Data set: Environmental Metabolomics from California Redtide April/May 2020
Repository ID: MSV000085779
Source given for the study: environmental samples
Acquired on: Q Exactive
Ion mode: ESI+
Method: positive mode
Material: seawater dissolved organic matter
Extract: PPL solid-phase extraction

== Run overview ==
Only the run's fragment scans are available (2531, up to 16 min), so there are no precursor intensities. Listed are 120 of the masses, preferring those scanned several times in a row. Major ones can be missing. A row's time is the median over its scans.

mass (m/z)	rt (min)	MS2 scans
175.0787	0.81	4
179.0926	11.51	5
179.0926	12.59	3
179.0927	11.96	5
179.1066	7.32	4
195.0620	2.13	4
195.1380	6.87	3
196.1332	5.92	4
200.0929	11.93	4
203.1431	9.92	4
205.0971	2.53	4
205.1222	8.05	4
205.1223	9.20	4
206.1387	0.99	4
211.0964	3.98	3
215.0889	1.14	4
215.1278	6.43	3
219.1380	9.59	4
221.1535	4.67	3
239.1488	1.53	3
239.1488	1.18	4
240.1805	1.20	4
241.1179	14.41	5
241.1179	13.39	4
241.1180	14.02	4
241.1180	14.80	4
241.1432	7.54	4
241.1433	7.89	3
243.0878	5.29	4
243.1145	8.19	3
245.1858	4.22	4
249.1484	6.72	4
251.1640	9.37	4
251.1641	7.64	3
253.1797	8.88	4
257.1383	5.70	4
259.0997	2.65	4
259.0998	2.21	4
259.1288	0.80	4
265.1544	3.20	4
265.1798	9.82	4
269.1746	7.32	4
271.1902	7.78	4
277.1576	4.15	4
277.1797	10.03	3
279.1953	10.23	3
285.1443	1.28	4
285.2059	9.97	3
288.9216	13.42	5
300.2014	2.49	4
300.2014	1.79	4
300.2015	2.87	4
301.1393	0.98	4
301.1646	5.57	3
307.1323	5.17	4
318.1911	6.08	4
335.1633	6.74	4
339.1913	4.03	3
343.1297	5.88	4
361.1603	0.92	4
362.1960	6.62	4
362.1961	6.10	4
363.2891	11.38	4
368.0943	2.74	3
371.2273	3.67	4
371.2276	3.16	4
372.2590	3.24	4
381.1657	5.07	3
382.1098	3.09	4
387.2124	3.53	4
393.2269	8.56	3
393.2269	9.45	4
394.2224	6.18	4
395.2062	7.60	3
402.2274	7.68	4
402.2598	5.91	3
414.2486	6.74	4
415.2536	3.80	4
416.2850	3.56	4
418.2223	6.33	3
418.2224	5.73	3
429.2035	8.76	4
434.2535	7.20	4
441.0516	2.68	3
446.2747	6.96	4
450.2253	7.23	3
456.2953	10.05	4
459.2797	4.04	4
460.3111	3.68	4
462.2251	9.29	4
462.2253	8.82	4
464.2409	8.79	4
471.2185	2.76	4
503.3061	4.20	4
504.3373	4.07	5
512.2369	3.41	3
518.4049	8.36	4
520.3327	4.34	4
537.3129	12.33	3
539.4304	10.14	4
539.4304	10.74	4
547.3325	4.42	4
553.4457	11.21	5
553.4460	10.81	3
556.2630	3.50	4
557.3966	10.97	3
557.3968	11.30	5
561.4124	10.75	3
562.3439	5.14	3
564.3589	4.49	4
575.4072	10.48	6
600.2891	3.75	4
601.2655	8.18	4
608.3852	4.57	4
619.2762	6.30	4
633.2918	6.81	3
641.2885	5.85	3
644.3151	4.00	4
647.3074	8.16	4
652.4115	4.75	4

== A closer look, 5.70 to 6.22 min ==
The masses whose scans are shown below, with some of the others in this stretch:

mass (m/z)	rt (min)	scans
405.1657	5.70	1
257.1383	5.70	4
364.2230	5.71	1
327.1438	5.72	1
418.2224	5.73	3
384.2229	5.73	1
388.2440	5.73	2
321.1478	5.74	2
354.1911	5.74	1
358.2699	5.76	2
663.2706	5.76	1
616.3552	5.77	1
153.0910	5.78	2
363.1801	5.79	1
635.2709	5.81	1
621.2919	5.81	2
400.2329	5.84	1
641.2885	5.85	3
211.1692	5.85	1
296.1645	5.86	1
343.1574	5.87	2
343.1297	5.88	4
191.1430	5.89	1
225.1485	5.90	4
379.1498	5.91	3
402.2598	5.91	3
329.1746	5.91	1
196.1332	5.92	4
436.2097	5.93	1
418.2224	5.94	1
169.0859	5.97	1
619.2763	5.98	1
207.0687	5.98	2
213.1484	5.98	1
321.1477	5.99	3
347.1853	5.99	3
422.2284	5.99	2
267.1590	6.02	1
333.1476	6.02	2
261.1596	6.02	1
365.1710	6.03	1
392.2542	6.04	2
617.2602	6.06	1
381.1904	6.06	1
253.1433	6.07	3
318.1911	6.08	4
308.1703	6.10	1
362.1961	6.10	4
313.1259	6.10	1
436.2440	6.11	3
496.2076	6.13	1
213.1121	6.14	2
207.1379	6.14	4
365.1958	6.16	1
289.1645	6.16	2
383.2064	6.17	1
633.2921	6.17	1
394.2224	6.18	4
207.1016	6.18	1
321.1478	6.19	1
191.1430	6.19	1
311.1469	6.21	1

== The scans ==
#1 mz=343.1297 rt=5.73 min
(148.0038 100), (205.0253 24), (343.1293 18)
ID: C13H24N2NaO5S+; most likely C13H24N2O5S as [M+Na]+. No structure assigned. Confidence 0.86. Likely class: Carboxylic acids and derivatives.
Assigned peaks: 205.0253 C4H10N2NaO4S+ (C9H14O lost); 343.1293 C13H24N2NaO5S+ precursor
Possible structures for C13H24N2O5S [M+Na]+ (probability): CCCCCCC=CC(=O)NCC(=O)NCCS(=O)(=O)O (in silico): 0.15; other: 0.85

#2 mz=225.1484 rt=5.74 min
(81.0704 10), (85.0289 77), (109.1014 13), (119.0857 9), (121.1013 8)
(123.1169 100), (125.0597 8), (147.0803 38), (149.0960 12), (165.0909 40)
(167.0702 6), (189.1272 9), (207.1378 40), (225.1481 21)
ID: The ion is C13H21O3+. Confidence 1.00.
Assigned peaks: 81.0704 C6H9+ (C7H12O3 lost); 85.0289 C4H5O2+ (C9H16O lost); 109.1014 C8H13+ (C5H8O3 lost); 119.0857 C9H11+ (C4H10O3 lost); 123.1169 C9H15+ (C4H6O3 lost); 125.0597 C7H9O2+ (C6H12O lost); 147.0803 C10H11O+; 149.0960 C10H13O+ (C3H8O2 lost); 165.0909 C10H13O2+ (C3H8O lost); 167.0702 C9H11O3+ (C4H10 lost); 189.1272 C13H17O+ (2 H2O lost); 207.1378 C13H19O2+ (H2O lost); 225.1481 C13H21O3+ precursor

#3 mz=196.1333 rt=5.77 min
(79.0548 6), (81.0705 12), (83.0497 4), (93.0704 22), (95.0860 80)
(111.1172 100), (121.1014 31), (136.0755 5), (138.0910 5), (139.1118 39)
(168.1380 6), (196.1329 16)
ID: The ion is C11H18NO2+. Confidence 0.96.
Assigned peaks: 79.0548 C6H7+ (C5H11NO2 lost); 81.0705 C6H9+ (C5H9NO2 lost); 83.0497 C5H7O+ (C6H11NO lost); 93.0704 C7H9+ (C4H9NO2 lost); 95.0860 C7H11+ (C4H7NO2 lost); 111.1172 C8H15+ (C3H3NO2 lost); 136.0755 C8H10NO+ (C3H8O lost); 138.0910 C8H12NO+ (C3H6O lost); 139.1118 C9H15O+ (C2H3NO lost); 168.1380 C10H18NO+ (CO lost); 196.1329 C11H18NO2+ precursor

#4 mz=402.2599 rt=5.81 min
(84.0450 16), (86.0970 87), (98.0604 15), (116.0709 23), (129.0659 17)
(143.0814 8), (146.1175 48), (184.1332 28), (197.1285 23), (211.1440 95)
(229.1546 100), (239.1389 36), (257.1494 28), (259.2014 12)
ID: C19H36N3O6+; most likely C19H35N3O6 as [M+H]+. No structure assigned. Confidence 1.00. Likely class: Polypeptides.
Assigned peaks: 84.0450 C4H6NO+; 86.0970 C5H12N+; 98.0604 C5H8NO+; 116.0709 C5H10NO2+; 129.0659 C5H9N2O2+; 143.0814 C6H11N2O2+; 146.1175 C7H16NO2+; 184.1332 C10H18NO2+; 197.1285 C10H17N2O2+; 211.1440 C11H19N2O2+ (C8H17NO4 lost); 229.1546 C11H21N2O3+ (C8H15NO3 lost); 239.1389 C12H19N2O3+ (C7H17NO3 lost); 257.1494 C12H21N2O4+ (C7H15NO2 lost); 259.2014 C13H27N2O3+ (C6H9NO3 lost)

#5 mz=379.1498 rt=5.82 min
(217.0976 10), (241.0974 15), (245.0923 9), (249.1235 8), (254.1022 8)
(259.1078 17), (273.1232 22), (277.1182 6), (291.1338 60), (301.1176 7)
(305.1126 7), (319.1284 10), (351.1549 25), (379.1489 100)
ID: Ion formula probably C18H23N2O7+. Confidence 0.89.
Assigned peaks: 217.0976 C12H13N2O2+ (C6H10O5 lost); 241.0974 C14H13N2O2+ (C4H10O5 lost); 245.0923 C13H13N2O3+ (C5H10O4 lost); 249.1235 C13H17N2O3+ (C5H6O4 lost); 254.1022 C12H16NO5+ (C6H7NO2 lost); 259.1078 C14H15N2O3+ (C4H8O4 lost); 273.1232 C15H17N2O3+ (C3H6O4 lost); 277.1182 C14H17N2O4+ (C4H6O3 lost); 291.1338 C15H19N2O4+ (C3H4O3 lost); 319.1284 C16H19N2O5+ (C2H4O2 lost); 351.1549 C17H23N2O6+ (CO lost); 379.1489 C18H23N2O7+ precursor

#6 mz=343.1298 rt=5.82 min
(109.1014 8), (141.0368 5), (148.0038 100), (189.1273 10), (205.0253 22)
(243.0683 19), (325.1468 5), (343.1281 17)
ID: Ion formula probably C13H24N2NaO5S+. Confidence 0.59.
Assigned peaks: 109.1014 C8H13+; 141.0368 C7H9OS+; 205.0253 C4H10N2NaO4S+ (C9H14O lost); 243.0683 C11H15O4S+; 343.1281 C13H24N2NaO5S+ precursor
Possible structures for C13H24N2O5S [M+Na]+ (probability): CCCCCCC=CC(=O)NCC(=O)NCCS(=O)(=O)O (in silico): 0.11; other: 0.89

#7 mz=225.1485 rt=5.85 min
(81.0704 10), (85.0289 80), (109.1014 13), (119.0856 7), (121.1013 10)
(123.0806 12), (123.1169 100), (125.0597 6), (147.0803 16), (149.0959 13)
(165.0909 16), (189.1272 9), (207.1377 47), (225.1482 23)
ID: The ion is C13H21O3+. Confidence 1.00.
Assigned peaks: 81.0704 C6H9+ (C7H12O3 lost); 85.0289 C4H5O2+ (C9H16O lost); 109.1014 C8H13+ (C5H8O3 lost); 119.0856 C9H11+ (C4H10O3 lost); 123.1169 C9H15+ (C4H6O3 lost); 125.0597 C7H9O2+ (C6H12O lost); 147.0803 C10H11O+; 149.0959 C10H13O+ (C3H8O2 lost); 165.0909 C10H13O2+ (C3H8O lost); 189.1272 C13H17O+ (2 H2O lost); 207.1377 C13H19O2+ (H2O lost); 225.1482 C13H21O3+ precursor

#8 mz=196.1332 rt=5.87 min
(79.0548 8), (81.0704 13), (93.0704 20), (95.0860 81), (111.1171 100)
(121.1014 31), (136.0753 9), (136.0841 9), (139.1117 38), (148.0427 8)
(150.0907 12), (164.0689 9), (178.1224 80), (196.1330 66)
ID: The ion is C11H18NO2+. Confidence 0.96.
Assigned peaks: 79.0548 C6H7+ (C5H11NO2 lost); 81.0704 C6H9+ (C5H9NO2 lost); 93.0704 C7H9+ (C4H9NO2 lost); 95.0860 C7H11+ (C4H7NO2 lost); 111.1171 C8H15+ (C3H3NO2 lost); 136.0753 C8H10NO+ (C3H8O lost); 139.1117 C9H15O+ (C2H3NO lost); 150.0907 C9H12NO+ (C2H6O lost); 178.1224 C11H16NO+ (H2O lost); 196.1330 C11H18NO2+ precursor

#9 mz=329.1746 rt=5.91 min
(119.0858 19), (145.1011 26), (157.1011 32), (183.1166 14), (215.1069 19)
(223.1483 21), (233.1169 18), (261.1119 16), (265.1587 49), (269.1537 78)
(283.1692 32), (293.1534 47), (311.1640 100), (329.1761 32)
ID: Level 4: C20H25O4+.
Assigned peaks: 119.0858 C9H11+; 157.1011 C12H13+ (C8H12O4 lost); 183.1166 C14H15+ (C6H10O4 lost); 215.1069 C14H15O2+ (C6H10O2 lost); 223.1483 C17H19+ (C3H6O4 lost); 233.1169 C14H17O3+ (C6H8O lost); 261.1119 C15H17O4+ (C5H8 lost); 265.1587 C19H21O+ (CH2O2 + H2O lost); 269.1537 C18H21O2+ (C2H4O2 lost); 283.1692 C19H23O2+ (CH2O2 lost); 293.1534 C20H21O2+ (2 H2O lost); 311.1640 C20H23O3+ (H2O lost); 329.1761 C20H25O4+ precursor

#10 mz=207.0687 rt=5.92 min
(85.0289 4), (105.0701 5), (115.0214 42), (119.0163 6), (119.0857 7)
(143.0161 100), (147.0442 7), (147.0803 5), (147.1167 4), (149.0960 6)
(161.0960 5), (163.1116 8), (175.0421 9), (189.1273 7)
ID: Fragments with one fitting formula: 119.0857 C9H11+. Ranked ion formulas (unconfirmed): C8H15O4S+ 0.44.

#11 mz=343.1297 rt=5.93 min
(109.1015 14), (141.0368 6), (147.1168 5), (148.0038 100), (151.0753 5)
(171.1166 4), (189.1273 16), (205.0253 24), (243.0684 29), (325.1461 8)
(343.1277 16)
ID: Ion formula probably C13H24N2NaO5S+. Confidence 0.59.
Assigned peaks: 109.1015 C8H13+; 141.0368 C7H9OS+; 147.1168 C11H15+; 151.0753 C9H11O2+; 171.1166 C13H15+; 205.0253 C4H10N2NaO4S+ (C9H14O lost); 243.0684 C11H15O4S+; 343.1277 C13H24N2NaO5S+ precursor
Possible structures for C13H24N2O5S [M+Na]+ (probability): CCCCCCC=CC(=O)NCC(=O)NCCS(=O)(=O)O (in silico): 0.11; other: 0.89

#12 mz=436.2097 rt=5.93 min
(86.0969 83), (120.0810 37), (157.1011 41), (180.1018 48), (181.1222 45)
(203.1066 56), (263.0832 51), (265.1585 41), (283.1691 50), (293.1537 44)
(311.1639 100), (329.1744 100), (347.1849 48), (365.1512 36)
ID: Likely calcium adduct ion: CaC17H36N2O8+. Confidence 0.63.

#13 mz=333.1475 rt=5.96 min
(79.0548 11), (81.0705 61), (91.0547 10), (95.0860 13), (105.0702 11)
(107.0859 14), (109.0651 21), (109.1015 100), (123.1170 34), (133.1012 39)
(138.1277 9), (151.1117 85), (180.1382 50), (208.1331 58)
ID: Fragments with one fitting formula: 151.1117 C10H15O+, 138.1277 C9H16N+, 123.1170 C9H15+, 109.1015 C8H13+, 109.0651 C7H9O+, 107.0859 C8H11+, 105.0702 C8H9+, 95.0860 C7H11+, 91.0547 C7H7+, 81.0705 C6H9+, 79.0548 C6H7+.

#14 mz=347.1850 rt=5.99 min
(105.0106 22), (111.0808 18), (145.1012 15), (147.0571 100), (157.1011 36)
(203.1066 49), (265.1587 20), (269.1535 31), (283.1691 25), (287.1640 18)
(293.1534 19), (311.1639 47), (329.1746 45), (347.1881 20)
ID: The ion is C20H27O5+. Confidence 1.00.
Assigned peaks: 111.0808 C7H11O+; 157.1011 C12H13+ (C8H14O5 lost); 203.1066 C13H15O2+ (C7H12O3 lost); 265.1587 C19H21O+; 269.1535 C18H21O2+ (C2H6O3 lost); 283.1691 C19H23O2+ (CH2O2 + H2O lost); 287.1640 C18H23O3+ (C2H4O2 lost); 293.1534 C20H21O2+ (3 H2O lost); 311.1639 C20H23O3+ (2 H2O lost); 329.1746 C20H25O4+ (H2O lost); 347.1881 C20H27O5+ precursor

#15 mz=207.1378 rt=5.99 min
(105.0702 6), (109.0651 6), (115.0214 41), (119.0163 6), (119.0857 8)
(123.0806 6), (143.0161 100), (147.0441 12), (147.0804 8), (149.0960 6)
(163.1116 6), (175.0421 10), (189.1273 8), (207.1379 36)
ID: The ion is C13H19O2+. Much of the strong signal is not assigned to this ion.

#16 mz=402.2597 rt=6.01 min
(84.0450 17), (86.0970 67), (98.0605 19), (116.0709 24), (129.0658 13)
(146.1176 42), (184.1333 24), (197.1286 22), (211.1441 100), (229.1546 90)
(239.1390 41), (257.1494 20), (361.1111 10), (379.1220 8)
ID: C19H36N3O6+; most likely C19H35N3O6 as [M+H]+. No structure assigned. Confidence 0.99. Likely class: Polypeptides.
Assigned peaks: 84.0450 C4H6NO+; 86.0970 C5H12N+; 98.0605 C5H8NO+; 116.0709 C5H10NO2+; 129.0658 C5H9N2O2+; 146.1176 C7H16NO2+; 184.1333 C10H18NO2+; 197.1286 C10H17N2O2+; 211.1441 C11H19N2O2+ (C8H17NO4 lost); 229.1546 C11H21N2O3+ (C8H15NO3 lost); 239.1390 C12H19N2O3+ (C7H17NO3 lost); 257.1494 C12H21N2O4+ (C7H15NO2 lost)

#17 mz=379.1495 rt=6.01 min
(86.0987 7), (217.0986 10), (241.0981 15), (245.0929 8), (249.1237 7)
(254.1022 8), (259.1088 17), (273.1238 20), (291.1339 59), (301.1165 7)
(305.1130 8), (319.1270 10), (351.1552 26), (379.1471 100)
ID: Neutral losses: CO to 351.1552. Ranked ion formulas (unconfirmed): C18H23N2O7+ 0.52. If right, neutral C18H22N2O7, [M+H]+. Assuming C18H23N2O7+: fragments: 351.1552 C17H23N2O6+, 305.1130 C15H17N2O5+, 291.1339 C15H19N2O4+, 273.1238 C15H17N2O3+, 259.1088 C14H15N2O3+, 254.1022 C12H16NO5+, 249.1237 C13H17N2O3+, 245.0929 C13H13N2O3+, 241.0981 C14H13N2O2+.

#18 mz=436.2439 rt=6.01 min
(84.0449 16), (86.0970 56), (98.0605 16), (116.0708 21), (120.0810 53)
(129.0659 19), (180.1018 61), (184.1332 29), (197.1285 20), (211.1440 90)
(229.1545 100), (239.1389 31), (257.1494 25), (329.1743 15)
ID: C22H34N3O6+; most likely C22H33N3O6 as [M+H]+. No structure assigned. Confidence 0.98. Likely class: Polypeptides.
Assigned peaks: 84.0449 C4H6NO+; 86.0970 C5H12N+; 98.0605 C5H8NO+; 116.0708 C5H10NO2+; 120.0810 C8H10N+; 129.0659 C5H9N2O2+; 180.1018 C10H14NO2+; 184.1332 C10H18NO2+; 197.1285 C10H17N2O2+; 211.1440 C11H19N2O2+; 229.1545 C11H21N2O3+; 239.1389 C12H19N2O3+ (C10H15NO3 lost); 257.1494 C12H21N2O4+ (C10H13NO2 lost)

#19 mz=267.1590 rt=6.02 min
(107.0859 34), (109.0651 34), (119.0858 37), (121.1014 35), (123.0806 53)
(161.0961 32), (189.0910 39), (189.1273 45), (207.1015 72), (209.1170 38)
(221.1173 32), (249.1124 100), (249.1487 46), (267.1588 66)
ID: The ion is C15H23O4+. Confidence 1.00.
Assigned peaks: 107.0859 C8H11+ (C7H12O4 lost); 109.0651 C7H9O+ (C8H14O3 lost); 119.0858 C9H11+ (C6H12O4 lost); 161.0961 C11H13O+ (C4H10O3 lost); 189.0910 C12H13O2+; 189.1273 C13H17O+ (C2H6O3 lost); 207.1015 C12H15O3+ (C3H8O lost); 209.1170 C12H17O3+ (C3H6O lost); 221.1173 C13H17O3+ (C2H6O lost); 249.1487 C15H21O3+ (H2O lost); 267.1588 C15H23O4+ precursor
Possible structures (probability): CC1=COC2OC3(C)CCC4C(C)CCC1C24OO3 as [M+H]+: 0.07; Dihydroartemisinin, CC1CCC2C(C)C(O)OC3OC4(C)CCC1C32OO4 as [M+H-H2O]+: 0.05; other: 0.88

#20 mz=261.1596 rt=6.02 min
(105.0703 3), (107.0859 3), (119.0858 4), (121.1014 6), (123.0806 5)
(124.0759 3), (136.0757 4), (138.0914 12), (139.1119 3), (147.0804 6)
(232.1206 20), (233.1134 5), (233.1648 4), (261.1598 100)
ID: The ion is C15H21N2O2+. Confidence 0.97.
Assigned peaks: 105.0703 C8H9+ (C7H12N2O2 lost); 107.0859 C8H11+ (C7H10N2O2 lost); 119.0858 C9H11+ (C6H10N2O2 lost); 124.0759 C7H10NO+ (C8H11NO lost); 136.0757 C8H10NO+ (C7H11NO lost); 138.0914 C8H12NO+ (C7H9NO lost); 139.1119 C9H15O+ (C6H6N2O lost); 147.0804 C10H11O+ (C5H10N2O lost); 232.1206 C13H16N2O2+•; 233.1648 C14H21N2O+ (CO lost); 261.1598 C15H21N2O2+ precursor

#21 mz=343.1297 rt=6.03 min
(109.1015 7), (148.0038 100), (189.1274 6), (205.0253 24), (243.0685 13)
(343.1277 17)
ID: Ion formula probably C13H24N2NaO5S+. Confidence 0.59.
Assigned peaks: 109.1015 C8H13+; 205.0253 C4H10N2NaO4S+ (C9H14O lost); 243.0685 C11H15O4S+; 343.1277 C13H24N2NaO5S+ precursor
Possible structures for C13H24N2O5S [M+Na]+ (probability): CCCCCCC=CC(=O)NCC(=O)NCCS(=O)(=O)O (in silico): 0.11; other: 0.89

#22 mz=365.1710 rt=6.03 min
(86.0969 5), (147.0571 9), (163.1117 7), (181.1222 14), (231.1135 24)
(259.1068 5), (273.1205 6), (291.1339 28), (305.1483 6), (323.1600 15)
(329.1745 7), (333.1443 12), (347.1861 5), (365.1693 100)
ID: C18H25N2O6+; most likely C18H24N2O6 as [M+H]+. No structure assigned. Confidence 0.90. Likely class: Carboxylic acids and derivatives. A better scan would help confirm this.
Assigned peaks: 86.0969 C5H12N+; 163.1117 C11H15O+; 181.1222 C11H17O2+ (C7H8N2O4 lost); 231.1135 C13H15N2O2+ (C5H10O4 lost); 273.1205 C12H19NO6+•; 291.1339 C15H19N2O4+ (C3H6O2 lost); 323.1600 C16H23N2O5+ (C2H2O lost); 333.1443 C17H21N2O5+ (CH4O lost); 365.1693 C18H25N2O6+ precursor

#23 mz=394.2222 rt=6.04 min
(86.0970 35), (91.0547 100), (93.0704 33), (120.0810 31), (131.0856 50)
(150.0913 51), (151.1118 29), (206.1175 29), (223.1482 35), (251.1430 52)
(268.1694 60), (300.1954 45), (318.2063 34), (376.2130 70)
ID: C21H32NO6+; most likely C21H31NO6 as [M+H]+. No structure assigned. Confidence 0.88.
Assigned peaks: 86.0970 C5H12N+; 91.0547 C7H7+; 93.0704 C7H9+; 120.0810 C8H10N+; 131.0856 C10H11+; 150.0913 C9H12NO+; 151.1118 C10H15O+; 206.1175 C12H16NO2+ (C9H16O4 lost); 251.1430 C18H19O+; 268.1694 C18H22NO+; 300.1954 C19H26NO2+ (C2H6O4 lost); 318.2063 C19H28NO3+ (C2H4O3 lost); 376.2130 C21H30NO5+ (H2O lost)

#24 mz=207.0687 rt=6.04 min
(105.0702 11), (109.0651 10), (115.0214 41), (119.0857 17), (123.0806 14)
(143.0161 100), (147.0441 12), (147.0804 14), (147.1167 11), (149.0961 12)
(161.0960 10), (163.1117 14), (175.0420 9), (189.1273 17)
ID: Fragments with one fitting formula: 119.0857 C9H11+, 105.0702 C8H9+. Ranked ion formulas (unconfirmed): C8H15O4S+ 0.23.

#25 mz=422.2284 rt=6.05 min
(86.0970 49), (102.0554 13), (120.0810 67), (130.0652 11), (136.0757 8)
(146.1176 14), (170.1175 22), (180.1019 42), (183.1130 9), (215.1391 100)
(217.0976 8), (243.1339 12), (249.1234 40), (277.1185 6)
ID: C21H32N3O6+; most likely C21H31N3O6 as [M+H]+. No structure assigned. Confidence 0.96. Likely class: Polypeptides.
Assigned peaks: 86.0970 C5H12N+; 102.0554 C4H8NO2+; 120.0810 C8H10N+; 130.0652 C9H8N+; 136.0757 C8H10NO+; 146.1176 C7H16NO2+; 170.1175 C9H16NO2+; 180.1019 C10H14NO2+; 183.1130 C9H15N2O2+; 215.1391 C10H19N2O3+; 217.0976 C12H13N2O2+; 243.1339 C11H19N2O4+ (C10H13NO2 lost); 249.1234 C13H17N2O3+ (C8H15NO3 lost); 277.1185 C14H17N2O4+ (C7H15NO2 lost)

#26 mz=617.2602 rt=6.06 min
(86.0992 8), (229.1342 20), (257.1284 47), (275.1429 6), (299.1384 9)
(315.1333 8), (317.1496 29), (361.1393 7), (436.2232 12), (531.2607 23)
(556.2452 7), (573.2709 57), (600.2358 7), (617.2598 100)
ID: C33H37N4O8+; most likely C33H36N4O8 as [M+H]+. No structure assigned. Confidence 0.86. Likely class: Tetrapyrroles and derivatives.
Assigned peaks: 229.1342 C14H17N2O+; 257.1284 C15H17N2O2+; 275.1429 C20H19O+; 317.1496 C17H21N2O4+; 361.1393 C18H21N2O6+; 436.2232 C25H30N3O4+ (C8H7NO4 lost); 531.2607 C30H35N4O5+ (C3H2O3 lost); 556.2452 C32H34N3O6+ (CH3NO2 lost); 573.2709 C32H37N4O6+ (CO2 lost); 600.2358 C33H34N3O8+ (NH3 lost); 617.2598 C33H37N4O8+ precursor

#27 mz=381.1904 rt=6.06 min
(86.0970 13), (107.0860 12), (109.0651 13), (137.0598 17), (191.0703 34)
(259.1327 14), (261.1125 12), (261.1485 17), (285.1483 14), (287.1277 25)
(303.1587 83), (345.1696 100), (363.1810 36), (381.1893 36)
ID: Formula only (level 4): C20H28O7, [M+H]+.
Assigned peaks: 107.0860 C8H11+; 109.0651 C7H9O+; 137.0598 C8H9O2+; 191.0703 C11H11O3+ (C9H18O4 lost); 259.1327 C16H19O3+ (C4H10O4 lost); 261.1125 C15H17O4+ (C5H12O3 lost); 261.1485 C16H21O3+ (C4H8O4 lost); 285.1483 C18H21O3+; 287.1277 C17H19O4+; 303.1587 C18H23O4+ (C2H6O3 lost); 345.1696 C20H25O5+ (2 H2O lost); 363.1810 C20H27O6+ (H2O lost); 381.1893 C20H29O7+ precursor

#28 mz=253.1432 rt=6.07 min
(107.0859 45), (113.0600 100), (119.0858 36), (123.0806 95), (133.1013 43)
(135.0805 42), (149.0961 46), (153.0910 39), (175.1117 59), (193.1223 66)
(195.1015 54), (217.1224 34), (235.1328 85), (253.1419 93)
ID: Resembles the [M+H-H2O]+ spectrum of artemisinin (CC1CCC2C(C)C(=O)OC3OC4(C)CCC1C32OO4, m/z 265.1434); the precursor differs by -C. Ion formula C14H21O4+. The scaffold is a hypothesis.
Assigned peaks: 107.0859 C8H11+ (C6H10O4 lost); 113.0600 C6H9O2+ (C8H12O2 lost); 119.0858 C9H11+ (C5H10O4 lost); 135.0805 C9H11O+ (C5H10O3 lost); 149.0961 C10H13O+ (C4H8O3 lost); 153.0910 C9H13O2+ (C5H8O2 lost); 175.1117 C12H15O+ (C2H6O3 lost); 193.1223 C12H17O2+ (C2H4O2 lost); 195.1015 C11H15O3+ (C3H6O lost); 217.1224 C14H17O2+ (2 H2O lost); 235.1328 C14H19O3+ (H2O lost); 253.1419 C14H21O4+ precursor

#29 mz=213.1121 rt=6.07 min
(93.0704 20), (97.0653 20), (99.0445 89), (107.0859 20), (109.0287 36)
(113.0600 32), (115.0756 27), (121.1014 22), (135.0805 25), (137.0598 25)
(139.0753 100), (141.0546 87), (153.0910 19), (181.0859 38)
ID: The ion is C11H17O4+. Confidence 1.00.
Assigned peaks: 93.0704 C7H9+ (C4H8O4 lost); 97.0653 C6H9O+ (C5H8O3 lost); 99.0445 C5H7O2+ (C6H10O2 lost); 107.0859 C8H11+ (C3H6O4 lost); 109.0287 C6H5O2+ (C5H12O2 lost); 113.0600 C6H9O2+ (C5H8O2 lost); 115.0756 C6H11O2+ (C5H6O2 lost); 135.0805 C9H11O+ (C2H6O3 lost); 137.0598 C8H9O2+ (C3H8O2 lost); 139.0753 C8H11O2+ (C3H6O2 lost); 141.0546 C7H9O3+ (C4H8O lost); 153.0910 C9H13O2+ (C2H4O2 lost); 181.0859 C10H13O3+ (CH4O lost)

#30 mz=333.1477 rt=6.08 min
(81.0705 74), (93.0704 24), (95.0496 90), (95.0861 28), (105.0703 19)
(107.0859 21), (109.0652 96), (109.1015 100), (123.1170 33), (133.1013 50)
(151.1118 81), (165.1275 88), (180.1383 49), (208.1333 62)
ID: Ranked ion formulas (unconfirmed): C14H25N2O5S+ 0.53; C22H21O3+ 0.16. If right, neutral C14H24N2O5S, [M+H]+. Assuming C14H25N2O5S+: assigned ions: 208.1333 C12H18NO2+, 180.1383 C11H18NO+, 165.1275 C11H17O+, 151.1118 C10H15O+, 123.1170 C9H15+, 109.1015 C8H13+, 109.0652 C7H9O+, 107.0859 C8H11+, 105.0703 C8H9+, 95.0861 C7H11+, 95.0496 C6H7O+, 93.0704 C7H9+, 81.0705 C6H9+.

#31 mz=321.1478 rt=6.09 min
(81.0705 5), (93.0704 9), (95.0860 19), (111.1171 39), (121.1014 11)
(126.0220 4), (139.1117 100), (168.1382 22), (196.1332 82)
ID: Ion formula probably C13H25N2O5S+. Confidence 0.70. Likely class: Carboxylic acids and derivatives.
Assigned peaks: 81.0705 C6H9+; 93.0704 C7H9+; 95.0860 C7H11+; 111.1171 C8H15+; 126.0220 C2H8NO3S+ (C11H17NO2 lost); 139.1117 C9H15O+ (C4H10N2O4S lost); 168.1382 C10H18NO+ (C3H7NO4S lost); 196.1332 C11H18NO2+ (C2H7NO3S lost)
Possible structures for C13H24N2O5S [M+H]+ (probability): CCCCCCC=CC(=O)NCC(=O)NCCS(=O)(=O)O (in silico): 0.14; other: 0.86

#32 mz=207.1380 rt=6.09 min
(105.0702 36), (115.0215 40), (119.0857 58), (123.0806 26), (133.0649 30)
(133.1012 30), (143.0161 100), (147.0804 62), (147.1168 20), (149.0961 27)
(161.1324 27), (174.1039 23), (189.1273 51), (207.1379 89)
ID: The ion is C13H19O2+. Confidence 1.00.
Assigned peaks: 105.0702 C8H9+ (C5H10O2 lost); 119.0857 C9H11+ (C4H8O2 lost); 133.0649 C9H9O+ (C4H10O lost); 147.0804 C10H11O+ (C3H8O lost); 147.1168 C11H15+ (C2H4O2 lost); 149.0961 C10H13O+ (C3H6O lost); 161.1324 C12H17+ (CH2O2 lost); 174.1039 C12H14O+•; 189.1273 C13H17O+ (H2O lost); 207.1379 C13H19O2+ precursor

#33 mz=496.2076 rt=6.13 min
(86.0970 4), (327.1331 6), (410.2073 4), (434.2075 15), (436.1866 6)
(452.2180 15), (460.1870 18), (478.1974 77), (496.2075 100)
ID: C26H30N3O7+; most likely C26H29N3O7 as [M+H]+. No structure assigned. Confidence 0.75.
Assigned peaks: 86.0970 C5H12N+; 410.2073 C23H28N3O4+ (C3H2O3 lost); 434.2075 C25H28N3O4+ (CH2O3 lost); 436.1866 C24H26N3O5+ (C2H4O2 lost); 452.2180 C25H30N3O5+ (CO2 lost); 460.1870 C26H26N3O5+ (2 H2O lost); 478.1974 C26H28N3O6+ (H2O lost); 496.2075 C26H30N3O7+ precursor

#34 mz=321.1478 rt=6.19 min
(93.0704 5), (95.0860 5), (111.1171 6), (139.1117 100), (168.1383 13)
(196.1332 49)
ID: Ion formula probably C13H25N2O5S+. Confidence 0.70. Likely class: Carboxylic acids and derivatives.
Assigned peaks: 93.0704 C7H9+; 95.0860 C7H11+; 111.1171 C8H15+; 139.1117 C9H15O+ (C4H10N2O4S lost); 168.1383 C10H18NO+ (C3H7NO4S lost); 196.1332 C11H18NO2+ (C2H7NO3S lost)
Possible structures for C13H24N2O5S [M+H]+ (probability): CCCCCCC=CC(=O)NCC(=O)NCCS(=O)(=O)O (in silico): 0.14; other: 0.86

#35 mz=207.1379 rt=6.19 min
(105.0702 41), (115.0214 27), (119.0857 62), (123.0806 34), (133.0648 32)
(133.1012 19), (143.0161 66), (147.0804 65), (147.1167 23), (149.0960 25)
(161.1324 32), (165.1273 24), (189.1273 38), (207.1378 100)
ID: The ion is C13H19O2+. Confidence 1.00.
Assigned peaks: 105.0702 C8H9+ (C5H10O2 lost); 119.0857 C9H11+ (C4H8O2 lost); 133.0648 C9H9O+ (C4H10O lost); 147.0804 C10H11O+ (C3H8O lost); 147.1167 C11H15+ (C2H4O2 lost); 149.0960 C10H13O+ (C3H6O lost); 161.1324 C12H17+ (CH2O2 lost); 165.1273 C11H17O+ (C2H2O lost); 189.1273 C13H17O+ (H2O lost); 207.1378 C13H19O2+ precursor

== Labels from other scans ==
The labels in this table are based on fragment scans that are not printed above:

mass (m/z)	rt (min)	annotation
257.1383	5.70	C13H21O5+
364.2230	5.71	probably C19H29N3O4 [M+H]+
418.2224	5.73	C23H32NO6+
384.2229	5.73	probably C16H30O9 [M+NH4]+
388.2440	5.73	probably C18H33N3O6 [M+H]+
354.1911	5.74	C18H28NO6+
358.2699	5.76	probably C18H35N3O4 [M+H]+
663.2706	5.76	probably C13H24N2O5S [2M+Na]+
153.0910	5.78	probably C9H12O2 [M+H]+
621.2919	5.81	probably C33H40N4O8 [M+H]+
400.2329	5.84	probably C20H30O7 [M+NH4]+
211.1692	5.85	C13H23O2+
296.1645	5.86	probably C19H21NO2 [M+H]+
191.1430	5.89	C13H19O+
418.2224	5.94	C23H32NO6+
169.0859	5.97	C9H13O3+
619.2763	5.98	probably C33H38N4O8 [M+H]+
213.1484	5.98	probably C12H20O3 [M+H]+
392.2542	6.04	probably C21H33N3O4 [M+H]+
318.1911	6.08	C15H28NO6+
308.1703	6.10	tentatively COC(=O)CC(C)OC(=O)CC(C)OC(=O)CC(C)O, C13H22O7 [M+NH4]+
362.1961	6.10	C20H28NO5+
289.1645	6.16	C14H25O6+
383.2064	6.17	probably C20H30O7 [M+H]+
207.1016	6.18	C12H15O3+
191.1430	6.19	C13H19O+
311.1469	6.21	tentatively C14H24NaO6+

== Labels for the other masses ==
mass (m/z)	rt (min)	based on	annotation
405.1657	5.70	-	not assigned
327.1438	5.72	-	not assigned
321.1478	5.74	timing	probably [M+H]+ of the molecule that gives 663.2706 (C13H24N2O5S)
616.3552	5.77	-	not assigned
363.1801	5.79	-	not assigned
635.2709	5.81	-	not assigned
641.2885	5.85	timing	probably [2M+H]+ of the molecule that gives 663.2706 (C13H24N2O5S)
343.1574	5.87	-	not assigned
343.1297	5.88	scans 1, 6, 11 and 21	probably C13H24N2O5S [M+Na]+
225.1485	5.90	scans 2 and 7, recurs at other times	C13H21O3+ (perhaps background, or a peak's tail)
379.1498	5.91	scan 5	tentatively C18H23N2O7+
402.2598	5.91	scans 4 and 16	probably C19H35N3O6 [M+H]+
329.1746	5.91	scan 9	C20H25O4+
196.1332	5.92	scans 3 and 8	C11H18NO2+
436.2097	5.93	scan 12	probably a calcium adduct ion
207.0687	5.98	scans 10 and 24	not assigned
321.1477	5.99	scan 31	tentatively C13H25N2O5S+
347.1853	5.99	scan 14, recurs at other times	C20H27O5+ (perhaps background, or a peak's tail)
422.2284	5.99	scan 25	probably C21H31N3O6 [M+H]+
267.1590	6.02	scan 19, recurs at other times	C15H23O4+ (perhaps background, or a peak's tail)
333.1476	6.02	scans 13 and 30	not assigned
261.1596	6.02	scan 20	C15H21N2O2+
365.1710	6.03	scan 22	probably C18H24N2O6 [M+H]+
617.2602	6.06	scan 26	probably C33H36N4O8 [M+H]+
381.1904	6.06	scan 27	probably C20H28O7 [M+H]+
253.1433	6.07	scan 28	C14H21O4+
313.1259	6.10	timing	probably [M+Na]+ of the molecule that gives 308.1703 (tentatively COC(=O)CC(C)OC(=O)CC(C)OC(=O)CC(C)O)
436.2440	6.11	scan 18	probably C22H33N3O6 [M+H]+
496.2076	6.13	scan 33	probably C26H29N3O7 [M+H]+
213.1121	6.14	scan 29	C11H17O4+
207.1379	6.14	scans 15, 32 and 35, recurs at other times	probably C13H19O2+ (the spectrum may be mixed) (perhaps background, or a peak's tail)
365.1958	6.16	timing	probably [M+H-H2O]+ of the molecule that gives 383.2064 (C20H30O7)
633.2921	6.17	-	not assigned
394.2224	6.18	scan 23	probably C21H31NO6 [M+H]+
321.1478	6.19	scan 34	tentatively C13H25N2O5S+

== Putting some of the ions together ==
- At 5.76 min, 3 masses probably come from one molecule, C13H24N2O5S: 663.2706 [2M+Na]+, 321.1478 [M+H]+ and 641.2885 [2M+H]+.
- At 6.10 min, 2 masses probably come from one molecule, tentatively COC(=O)CC(C)OC(=O)CC(C)OC(=O)CC(C)O (C13H22O7): 308.1703 [M+NH4]+ and 313.1259 [M+Na]+.
- At 6.17 min, 2 masses probably come from one molecule, C20H30O7: 383.2064 [M+H]+ and 365.1958 [M+H-H2O]+.